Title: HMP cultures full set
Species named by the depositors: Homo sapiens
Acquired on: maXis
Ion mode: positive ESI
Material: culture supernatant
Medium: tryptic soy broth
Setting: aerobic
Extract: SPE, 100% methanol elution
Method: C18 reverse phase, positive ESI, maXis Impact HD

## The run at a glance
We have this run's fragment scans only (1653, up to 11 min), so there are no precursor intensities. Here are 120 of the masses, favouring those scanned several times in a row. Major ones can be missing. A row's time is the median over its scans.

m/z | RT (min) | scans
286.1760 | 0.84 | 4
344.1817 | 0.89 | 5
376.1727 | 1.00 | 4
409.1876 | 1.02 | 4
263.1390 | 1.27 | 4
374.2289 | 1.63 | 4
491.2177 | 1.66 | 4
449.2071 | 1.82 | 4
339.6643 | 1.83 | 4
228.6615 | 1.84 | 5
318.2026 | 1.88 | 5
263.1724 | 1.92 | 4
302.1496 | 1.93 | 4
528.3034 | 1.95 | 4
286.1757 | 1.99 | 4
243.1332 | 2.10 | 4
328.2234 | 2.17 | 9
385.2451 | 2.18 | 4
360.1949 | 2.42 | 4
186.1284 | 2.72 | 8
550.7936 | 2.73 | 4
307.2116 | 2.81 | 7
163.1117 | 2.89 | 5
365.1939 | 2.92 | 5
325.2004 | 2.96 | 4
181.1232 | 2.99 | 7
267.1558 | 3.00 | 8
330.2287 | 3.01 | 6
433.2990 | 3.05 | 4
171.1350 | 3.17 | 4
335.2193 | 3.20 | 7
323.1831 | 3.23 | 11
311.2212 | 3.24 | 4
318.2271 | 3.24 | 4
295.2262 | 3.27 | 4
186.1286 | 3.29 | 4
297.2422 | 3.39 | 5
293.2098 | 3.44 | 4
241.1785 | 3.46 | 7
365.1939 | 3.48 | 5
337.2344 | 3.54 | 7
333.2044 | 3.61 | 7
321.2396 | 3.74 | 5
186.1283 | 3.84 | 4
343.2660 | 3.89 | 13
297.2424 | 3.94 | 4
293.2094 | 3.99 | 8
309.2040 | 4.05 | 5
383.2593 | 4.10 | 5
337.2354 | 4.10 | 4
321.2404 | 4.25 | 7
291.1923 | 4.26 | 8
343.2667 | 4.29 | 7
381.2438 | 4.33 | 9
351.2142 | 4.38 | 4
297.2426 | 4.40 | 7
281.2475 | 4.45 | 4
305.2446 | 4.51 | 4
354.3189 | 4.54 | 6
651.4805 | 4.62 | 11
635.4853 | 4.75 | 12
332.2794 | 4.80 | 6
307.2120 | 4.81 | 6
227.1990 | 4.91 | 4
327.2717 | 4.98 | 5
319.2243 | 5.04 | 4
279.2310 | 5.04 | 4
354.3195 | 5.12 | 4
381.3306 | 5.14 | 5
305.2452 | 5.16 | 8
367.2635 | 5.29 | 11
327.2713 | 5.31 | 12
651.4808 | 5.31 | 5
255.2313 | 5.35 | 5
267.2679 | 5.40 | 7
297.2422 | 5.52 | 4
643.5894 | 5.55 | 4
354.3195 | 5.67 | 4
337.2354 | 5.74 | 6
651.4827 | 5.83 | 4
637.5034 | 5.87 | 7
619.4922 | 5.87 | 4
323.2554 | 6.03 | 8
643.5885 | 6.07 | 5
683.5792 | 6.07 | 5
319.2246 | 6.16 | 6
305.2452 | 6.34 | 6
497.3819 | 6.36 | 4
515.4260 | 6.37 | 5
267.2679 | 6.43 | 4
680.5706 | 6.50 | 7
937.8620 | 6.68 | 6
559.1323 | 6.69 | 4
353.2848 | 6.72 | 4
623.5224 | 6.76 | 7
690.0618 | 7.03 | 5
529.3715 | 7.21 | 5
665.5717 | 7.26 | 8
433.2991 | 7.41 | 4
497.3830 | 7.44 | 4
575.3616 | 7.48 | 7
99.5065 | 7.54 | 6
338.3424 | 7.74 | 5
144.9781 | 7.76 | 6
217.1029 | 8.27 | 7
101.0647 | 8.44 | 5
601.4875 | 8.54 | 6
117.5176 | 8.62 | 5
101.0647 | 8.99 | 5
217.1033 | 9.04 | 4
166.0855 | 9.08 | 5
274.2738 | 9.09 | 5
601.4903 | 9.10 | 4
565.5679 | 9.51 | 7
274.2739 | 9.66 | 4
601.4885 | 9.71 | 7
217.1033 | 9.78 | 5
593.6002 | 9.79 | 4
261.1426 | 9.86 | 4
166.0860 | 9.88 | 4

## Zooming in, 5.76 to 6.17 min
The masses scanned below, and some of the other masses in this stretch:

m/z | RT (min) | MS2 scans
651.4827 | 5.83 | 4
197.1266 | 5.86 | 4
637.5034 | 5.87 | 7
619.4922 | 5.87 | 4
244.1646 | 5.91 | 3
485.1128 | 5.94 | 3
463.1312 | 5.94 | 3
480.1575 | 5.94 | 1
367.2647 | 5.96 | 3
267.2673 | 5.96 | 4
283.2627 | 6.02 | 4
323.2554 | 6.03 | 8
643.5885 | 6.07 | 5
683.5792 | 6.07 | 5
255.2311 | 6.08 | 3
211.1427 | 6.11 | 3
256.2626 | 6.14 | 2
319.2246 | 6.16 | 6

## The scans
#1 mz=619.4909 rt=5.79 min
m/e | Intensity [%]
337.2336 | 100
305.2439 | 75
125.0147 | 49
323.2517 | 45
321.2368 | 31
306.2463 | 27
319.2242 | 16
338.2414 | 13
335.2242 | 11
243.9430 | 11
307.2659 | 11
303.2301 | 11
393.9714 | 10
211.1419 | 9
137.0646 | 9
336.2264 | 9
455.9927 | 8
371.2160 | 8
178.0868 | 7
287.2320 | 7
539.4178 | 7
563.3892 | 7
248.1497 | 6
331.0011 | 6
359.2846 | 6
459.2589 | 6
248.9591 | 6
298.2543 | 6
Tentative composition C36H68NaO6+. (p = 0.57).
Peaks: 287.2320 C18H32NaO+; 305.2439 C18H34NaO2+; 321.2368 C18H34NaO3+; 337.2336 C18H34NaO4+

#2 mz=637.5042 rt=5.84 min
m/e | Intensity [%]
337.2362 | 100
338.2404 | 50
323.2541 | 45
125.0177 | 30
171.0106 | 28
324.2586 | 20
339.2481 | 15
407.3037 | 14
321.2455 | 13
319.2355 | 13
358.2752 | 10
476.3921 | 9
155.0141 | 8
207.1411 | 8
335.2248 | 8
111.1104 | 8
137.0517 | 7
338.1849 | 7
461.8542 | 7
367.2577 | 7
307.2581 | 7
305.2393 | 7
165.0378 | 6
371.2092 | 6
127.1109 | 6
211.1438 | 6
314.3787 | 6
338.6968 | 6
Tentative composition C38H69O7+. This ion alone may not settle the call. Some main peaks are unassigned, so the spectrum may be mixed.

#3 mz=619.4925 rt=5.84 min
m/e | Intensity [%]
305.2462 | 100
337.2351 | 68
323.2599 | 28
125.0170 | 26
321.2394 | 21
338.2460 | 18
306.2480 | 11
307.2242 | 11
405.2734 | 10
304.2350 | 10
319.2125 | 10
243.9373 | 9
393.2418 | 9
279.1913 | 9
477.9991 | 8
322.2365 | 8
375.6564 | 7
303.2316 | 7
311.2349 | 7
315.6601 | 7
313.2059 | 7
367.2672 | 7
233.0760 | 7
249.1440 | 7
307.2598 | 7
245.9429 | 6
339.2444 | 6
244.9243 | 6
Tentative composition C38H67O6+. (p = 0.67).
Peaks: 303.2316 C20H31O2+; 305.2462 C20H33O2+; 307.2242 C19H31O3+; 311.2349 C22H31O+; 319.2125 C16H31O6+; 321.2394 C20H33O3+; 337.2351 C20H33O4+; 338.2460 C20H34O4+•

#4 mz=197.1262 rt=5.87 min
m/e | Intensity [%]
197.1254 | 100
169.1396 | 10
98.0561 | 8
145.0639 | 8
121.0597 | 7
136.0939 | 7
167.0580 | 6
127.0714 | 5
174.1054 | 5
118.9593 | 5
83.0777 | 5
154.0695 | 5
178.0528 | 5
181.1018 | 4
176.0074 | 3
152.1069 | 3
Tentative composition C8H18N2NaO2+. This scan alone may not settle the call.

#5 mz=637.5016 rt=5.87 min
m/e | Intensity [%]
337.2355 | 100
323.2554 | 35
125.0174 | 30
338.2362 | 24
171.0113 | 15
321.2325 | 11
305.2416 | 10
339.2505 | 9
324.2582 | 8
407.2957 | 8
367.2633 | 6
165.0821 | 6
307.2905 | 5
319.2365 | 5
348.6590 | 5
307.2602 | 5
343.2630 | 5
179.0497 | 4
Tentative composition C38H69O7+. This ion alone may not settle the call. (p = 0.50).
Peaks: 179.0497 C13H7O+; 307.2602 C20H35O2+; 323.2554 C20H35O3+; 337.2355 C20H33O4+; 339.2505 C20H35O4+; 343.2630 C23H35O2+

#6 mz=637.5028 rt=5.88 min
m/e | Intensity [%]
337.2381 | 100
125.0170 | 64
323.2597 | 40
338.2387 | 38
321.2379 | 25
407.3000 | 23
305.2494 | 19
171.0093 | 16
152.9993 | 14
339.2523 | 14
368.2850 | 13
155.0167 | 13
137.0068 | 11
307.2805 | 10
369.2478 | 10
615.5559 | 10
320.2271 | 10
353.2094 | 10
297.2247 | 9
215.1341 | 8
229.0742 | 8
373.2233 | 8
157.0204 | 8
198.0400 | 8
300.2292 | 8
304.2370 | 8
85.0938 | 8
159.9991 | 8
Tentative composition C38H69O7+. This ion alone may not settle the call.

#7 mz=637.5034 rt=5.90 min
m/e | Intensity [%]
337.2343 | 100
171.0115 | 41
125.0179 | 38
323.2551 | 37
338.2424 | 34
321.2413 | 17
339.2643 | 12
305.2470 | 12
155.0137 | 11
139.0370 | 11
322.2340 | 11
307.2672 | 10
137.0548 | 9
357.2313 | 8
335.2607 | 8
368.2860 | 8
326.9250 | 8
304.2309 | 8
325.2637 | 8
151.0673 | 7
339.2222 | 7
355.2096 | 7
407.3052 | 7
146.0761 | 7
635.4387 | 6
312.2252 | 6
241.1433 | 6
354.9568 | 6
Tentative composition C38H69O7+. This ion alone may not settle the call. (p = 0.65).
Peaks: 241.1433 C13H21O4+; 305.2470 C20H33O2+; 321.2413 C20H33O3+; 323.2551 C20H35O3+; 337.2343 C20H33O4+; 338.2424 C20H34O4+•; 355.2096 C19H31O6+

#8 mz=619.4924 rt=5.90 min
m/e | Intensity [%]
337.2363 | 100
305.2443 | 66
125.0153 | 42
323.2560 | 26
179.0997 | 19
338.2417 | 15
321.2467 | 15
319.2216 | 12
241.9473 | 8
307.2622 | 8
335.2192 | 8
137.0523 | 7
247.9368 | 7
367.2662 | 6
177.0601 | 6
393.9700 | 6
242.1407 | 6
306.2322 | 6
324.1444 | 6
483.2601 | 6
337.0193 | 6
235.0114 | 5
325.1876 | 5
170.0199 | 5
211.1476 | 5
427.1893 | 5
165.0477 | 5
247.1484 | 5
Tentative composition C38H67O6+. This scan alone may not settle the call. (p = 0.70).
Peaks: 211.1476 C16H19+; 247.1484 C19H19+; 305.2443 C20H33O2+; 307.2622 C20H35O2+; 323.2560 C20H35O3+; 335.2192 C20H31O4+; 337.2363 C20H33O4+

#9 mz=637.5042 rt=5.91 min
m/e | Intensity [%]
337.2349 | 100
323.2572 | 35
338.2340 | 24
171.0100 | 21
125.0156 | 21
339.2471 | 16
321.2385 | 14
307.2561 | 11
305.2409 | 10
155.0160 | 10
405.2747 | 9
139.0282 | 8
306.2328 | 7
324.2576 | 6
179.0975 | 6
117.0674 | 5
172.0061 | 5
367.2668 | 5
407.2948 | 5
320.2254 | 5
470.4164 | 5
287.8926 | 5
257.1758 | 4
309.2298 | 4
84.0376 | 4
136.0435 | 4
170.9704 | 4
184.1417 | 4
Tentative composition C38H69O7+. This ion alone may not settle the call. (p = 0.67).
Peaks: 257.1758 C14H25O4+; 323.2572 C20H35O3+; 337.2349 C20H33O4+; 367.2668 C18H39O7+

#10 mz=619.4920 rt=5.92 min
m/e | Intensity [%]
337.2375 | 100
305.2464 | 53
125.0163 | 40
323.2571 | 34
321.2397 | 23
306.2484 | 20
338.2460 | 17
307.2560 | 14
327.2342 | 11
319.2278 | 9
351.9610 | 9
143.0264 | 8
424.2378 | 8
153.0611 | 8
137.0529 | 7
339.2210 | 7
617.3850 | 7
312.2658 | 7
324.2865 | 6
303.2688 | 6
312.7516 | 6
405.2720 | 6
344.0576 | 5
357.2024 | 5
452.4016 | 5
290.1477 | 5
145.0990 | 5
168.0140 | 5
Tentative composition C38H67O6+. (p = 0.71).
Peaks: 303.2688 C21H35O+; 305.2464 C20H33O2+; 319.2278 C20H31O3+; 321.2397 C20H33O3+; 323.2571 C20H35O3+; 337.2375 C20H33O4+; 338.2460 C20H34O4+•

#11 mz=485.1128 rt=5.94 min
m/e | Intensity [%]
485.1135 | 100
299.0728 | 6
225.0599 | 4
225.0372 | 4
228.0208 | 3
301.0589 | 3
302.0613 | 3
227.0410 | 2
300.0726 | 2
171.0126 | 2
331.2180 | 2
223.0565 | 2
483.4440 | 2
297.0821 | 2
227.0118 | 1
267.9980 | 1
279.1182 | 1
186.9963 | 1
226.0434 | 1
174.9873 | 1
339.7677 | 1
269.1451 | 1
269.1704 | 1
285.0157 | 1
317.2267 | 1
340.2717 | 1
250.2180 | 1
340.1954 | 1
Tentative composition C23H21F3N2NaO3S+. This ion alone may not settle the call. (p = 0.73).
Peaks: 171.0126 C5H3F3N2Na+; 225.0599 C9H9F3N2Na+; 299.0728 C17H15O3S+; 485.1135 C23H21F3N2NaO3S+ (precursor)

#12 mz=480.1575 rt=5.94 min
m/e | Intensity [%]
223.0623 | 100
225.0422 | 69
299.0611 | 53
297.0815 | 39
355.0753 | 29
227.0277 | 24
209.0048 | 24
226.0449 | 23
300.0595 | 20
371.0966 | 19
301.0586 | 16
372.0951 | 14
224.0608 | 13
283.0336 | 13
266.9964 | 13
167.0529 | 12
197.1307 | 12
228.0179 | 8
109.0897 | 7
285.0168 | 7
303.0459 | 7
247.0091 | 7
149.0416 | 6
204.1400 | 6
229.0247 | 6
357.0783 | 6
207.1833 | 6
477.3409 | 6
Reads as siloxane background ion. (p = 0.69)

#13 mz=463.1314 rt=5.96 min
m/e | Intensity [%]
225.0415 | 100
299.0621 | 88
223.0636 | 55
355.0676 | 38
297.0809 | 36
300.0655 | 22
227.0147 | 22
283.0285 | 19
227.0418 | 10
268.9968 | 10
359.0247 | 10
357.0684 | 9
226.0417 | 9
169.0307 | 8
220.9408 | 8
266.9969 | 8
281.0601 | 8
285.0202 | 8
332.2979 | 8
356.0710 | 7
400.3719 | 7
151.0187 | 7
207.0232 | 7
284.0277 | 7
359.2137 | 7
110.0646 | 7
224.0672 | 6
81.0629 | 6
Reads as siloxane background ion. (p = 0.82)

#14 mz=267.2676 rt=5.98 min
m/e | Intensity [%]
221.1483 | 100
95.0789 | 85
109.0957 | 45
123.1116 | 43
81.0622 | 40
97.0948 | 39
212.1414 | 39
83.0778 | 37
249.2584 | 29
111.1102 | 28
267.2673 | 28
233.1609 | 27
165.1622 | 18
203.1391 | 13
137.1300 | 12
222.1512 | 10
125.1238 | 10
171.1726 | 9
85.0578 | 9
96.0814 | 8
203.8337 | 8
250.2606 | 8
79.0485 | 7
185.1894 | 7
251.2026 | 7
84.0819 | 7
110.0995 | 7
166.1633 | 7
No confident match or formula.

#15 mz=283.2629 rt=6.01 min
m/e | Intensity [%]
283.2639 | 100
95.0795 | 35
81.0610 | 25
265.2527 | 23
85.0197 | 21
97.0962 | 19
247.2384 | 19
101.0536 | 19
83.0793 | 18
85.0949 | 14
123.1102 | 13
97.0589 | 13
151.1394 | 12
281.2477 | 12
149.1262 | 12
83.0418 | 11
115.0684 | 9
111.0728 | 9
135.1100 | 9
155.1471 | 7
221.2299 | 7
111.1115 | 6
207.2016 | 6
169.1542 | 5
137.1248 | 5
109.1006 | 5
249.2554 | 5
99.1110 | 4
Tentative composition C18H35O2+. Some main peaks are unassigned, so the spectrum may be mixed.

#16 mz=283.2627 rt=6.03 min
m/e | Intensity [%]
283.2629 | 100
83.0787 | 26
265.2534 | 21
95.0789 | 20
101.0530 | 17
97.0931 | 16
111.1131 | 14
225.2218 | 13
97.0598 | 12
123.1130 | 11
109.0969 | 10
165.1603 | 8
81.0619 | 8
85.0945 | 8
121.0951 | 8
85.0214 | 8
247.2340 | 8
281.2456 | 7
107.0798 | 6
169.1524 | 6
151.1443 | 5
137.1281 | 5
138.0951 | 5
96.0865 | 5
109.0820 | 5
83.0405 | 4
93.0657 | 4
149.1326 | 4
Ion formula C18H35O2+; adduct and structure open.

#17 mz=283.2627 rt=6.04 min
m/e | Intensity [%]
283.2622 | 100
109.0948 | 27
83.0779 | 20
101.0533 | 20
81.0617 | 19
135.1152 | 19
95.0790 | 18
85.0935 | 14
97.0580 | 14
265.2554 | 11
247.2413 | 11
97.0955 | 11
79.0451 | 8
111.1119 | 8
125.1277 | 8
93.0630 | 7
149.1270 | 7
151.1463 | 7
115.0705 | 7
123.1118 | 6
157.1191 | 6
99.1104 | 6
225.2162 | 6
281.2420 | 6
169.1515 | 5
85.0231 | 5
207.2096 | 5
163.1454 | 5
Tentative composition C18H35O2+.

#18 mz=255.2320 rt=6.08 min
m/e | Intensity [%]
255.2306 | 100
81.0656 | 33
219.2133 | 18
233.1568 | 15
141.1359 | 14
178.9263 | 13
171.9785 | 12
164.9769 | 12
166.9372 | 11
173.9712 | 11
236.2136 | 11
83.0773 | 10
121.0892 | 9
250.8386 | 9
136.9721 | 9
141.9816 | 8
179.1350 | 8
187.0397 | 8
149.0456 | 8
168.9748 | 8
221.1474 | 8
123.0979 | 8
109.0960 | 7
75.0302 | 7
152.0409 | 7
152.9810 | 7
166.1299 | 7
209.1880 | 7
Ion formula C16H31O2+; adduct and structure open. This scan alone may not settle the call.

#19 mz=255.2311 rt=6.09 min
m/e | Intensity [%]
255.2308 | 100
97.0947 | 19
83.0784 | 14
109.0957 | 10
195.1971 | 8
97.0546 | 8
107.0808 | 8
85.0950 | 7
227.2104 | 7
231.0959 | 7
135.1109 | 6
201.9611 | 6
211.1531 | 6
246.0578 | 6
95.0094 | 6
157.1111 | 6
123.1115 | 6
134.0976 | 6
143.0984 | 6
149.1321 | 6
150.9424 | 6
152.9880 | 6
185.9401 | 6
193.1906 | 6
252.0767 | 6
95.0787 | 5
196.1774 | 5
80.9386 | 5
Ion formula C16H31O2+; adduct and structure open. This scan alone may not settle the call.

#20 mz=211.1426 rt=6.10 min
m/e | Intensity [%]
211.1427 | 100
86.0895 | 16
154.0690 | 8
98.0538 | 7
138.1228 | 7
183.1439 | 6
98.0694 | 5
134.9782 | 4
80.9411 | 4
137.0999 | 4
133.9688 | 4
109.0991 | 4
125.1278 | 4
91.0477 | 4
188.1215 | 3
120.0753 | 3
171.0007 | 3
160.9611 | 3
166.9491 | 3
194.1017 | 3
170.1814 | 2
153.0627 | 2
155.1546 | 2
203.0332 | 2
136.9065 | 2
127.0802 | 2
Ion formula C11H19N2O2+; adduct and structure open. This scan alone may not settle the call.

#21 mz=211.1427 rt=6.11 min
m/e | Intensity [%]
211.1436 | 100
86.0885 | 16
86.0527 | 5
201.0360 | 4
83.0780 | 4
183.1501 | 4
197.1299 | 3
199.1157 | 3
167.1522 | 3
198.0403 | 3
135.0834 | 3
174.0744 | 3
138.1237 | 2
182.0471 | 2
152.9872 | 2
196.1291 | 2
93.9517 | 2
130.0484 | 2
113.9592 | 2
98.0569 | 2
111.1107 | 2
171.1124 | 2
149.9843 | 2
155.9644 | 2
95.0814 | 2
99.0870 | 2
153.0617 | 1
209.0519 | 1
Ion formula C11H19N2O2+; adduct and structure open. This scan alone may not settle the call.

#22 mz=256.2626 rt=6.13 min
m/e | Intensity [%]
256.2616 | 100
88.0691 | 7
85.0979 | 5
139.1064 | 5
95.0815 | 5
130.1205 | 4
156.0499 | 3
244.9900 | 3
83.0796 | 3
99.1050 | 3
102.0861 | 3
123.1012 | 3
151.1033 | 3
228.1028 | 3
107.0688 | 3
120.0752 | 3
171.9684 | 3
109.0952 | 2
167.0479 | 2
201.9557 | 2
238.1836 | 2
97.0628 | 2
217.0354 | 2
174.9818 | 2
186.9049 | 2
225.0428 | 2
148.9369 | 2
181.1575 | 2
Ion formula C16H34NO+; adduct and structure open. This scan alone may not settle the call.

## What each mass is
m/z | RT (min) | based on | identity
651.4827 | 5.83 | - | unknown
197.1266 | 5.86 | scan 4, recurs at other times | tentatively C8H18N2NaO2+ (perhaps background, or a peak's tail)
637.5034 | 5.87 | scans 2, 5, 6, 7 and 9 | tentatively C38H69O7+ (the spectrum may be mixed)
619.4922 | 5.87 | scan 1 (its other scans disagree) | tentatively C36H68NaO6+
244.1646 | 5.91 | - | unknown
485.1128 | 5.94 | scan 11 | tentatively C23H21F3N2NaO3S+
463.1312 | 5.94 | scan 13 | probably a siloxane background ion
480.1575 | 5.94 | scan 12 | probably a siloxane background ion
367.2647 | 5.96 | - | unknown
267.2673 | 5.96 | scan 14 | unknown
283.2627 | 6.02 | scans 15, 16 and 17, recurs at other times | tentatively C18H35O2+ (the spectrum may be mixed) (perhaps background, or a peak's tail)
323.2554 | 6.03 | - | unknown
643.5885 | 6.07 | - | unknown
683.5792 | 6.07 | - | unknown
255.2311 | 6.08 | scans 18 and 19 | probably C16H31O2+
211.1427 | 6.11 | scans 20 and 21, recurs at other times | probably C11H19N2O2+ (perhaps background, or a peak's tail)
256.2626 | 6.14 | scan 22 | probably C16H34NO+
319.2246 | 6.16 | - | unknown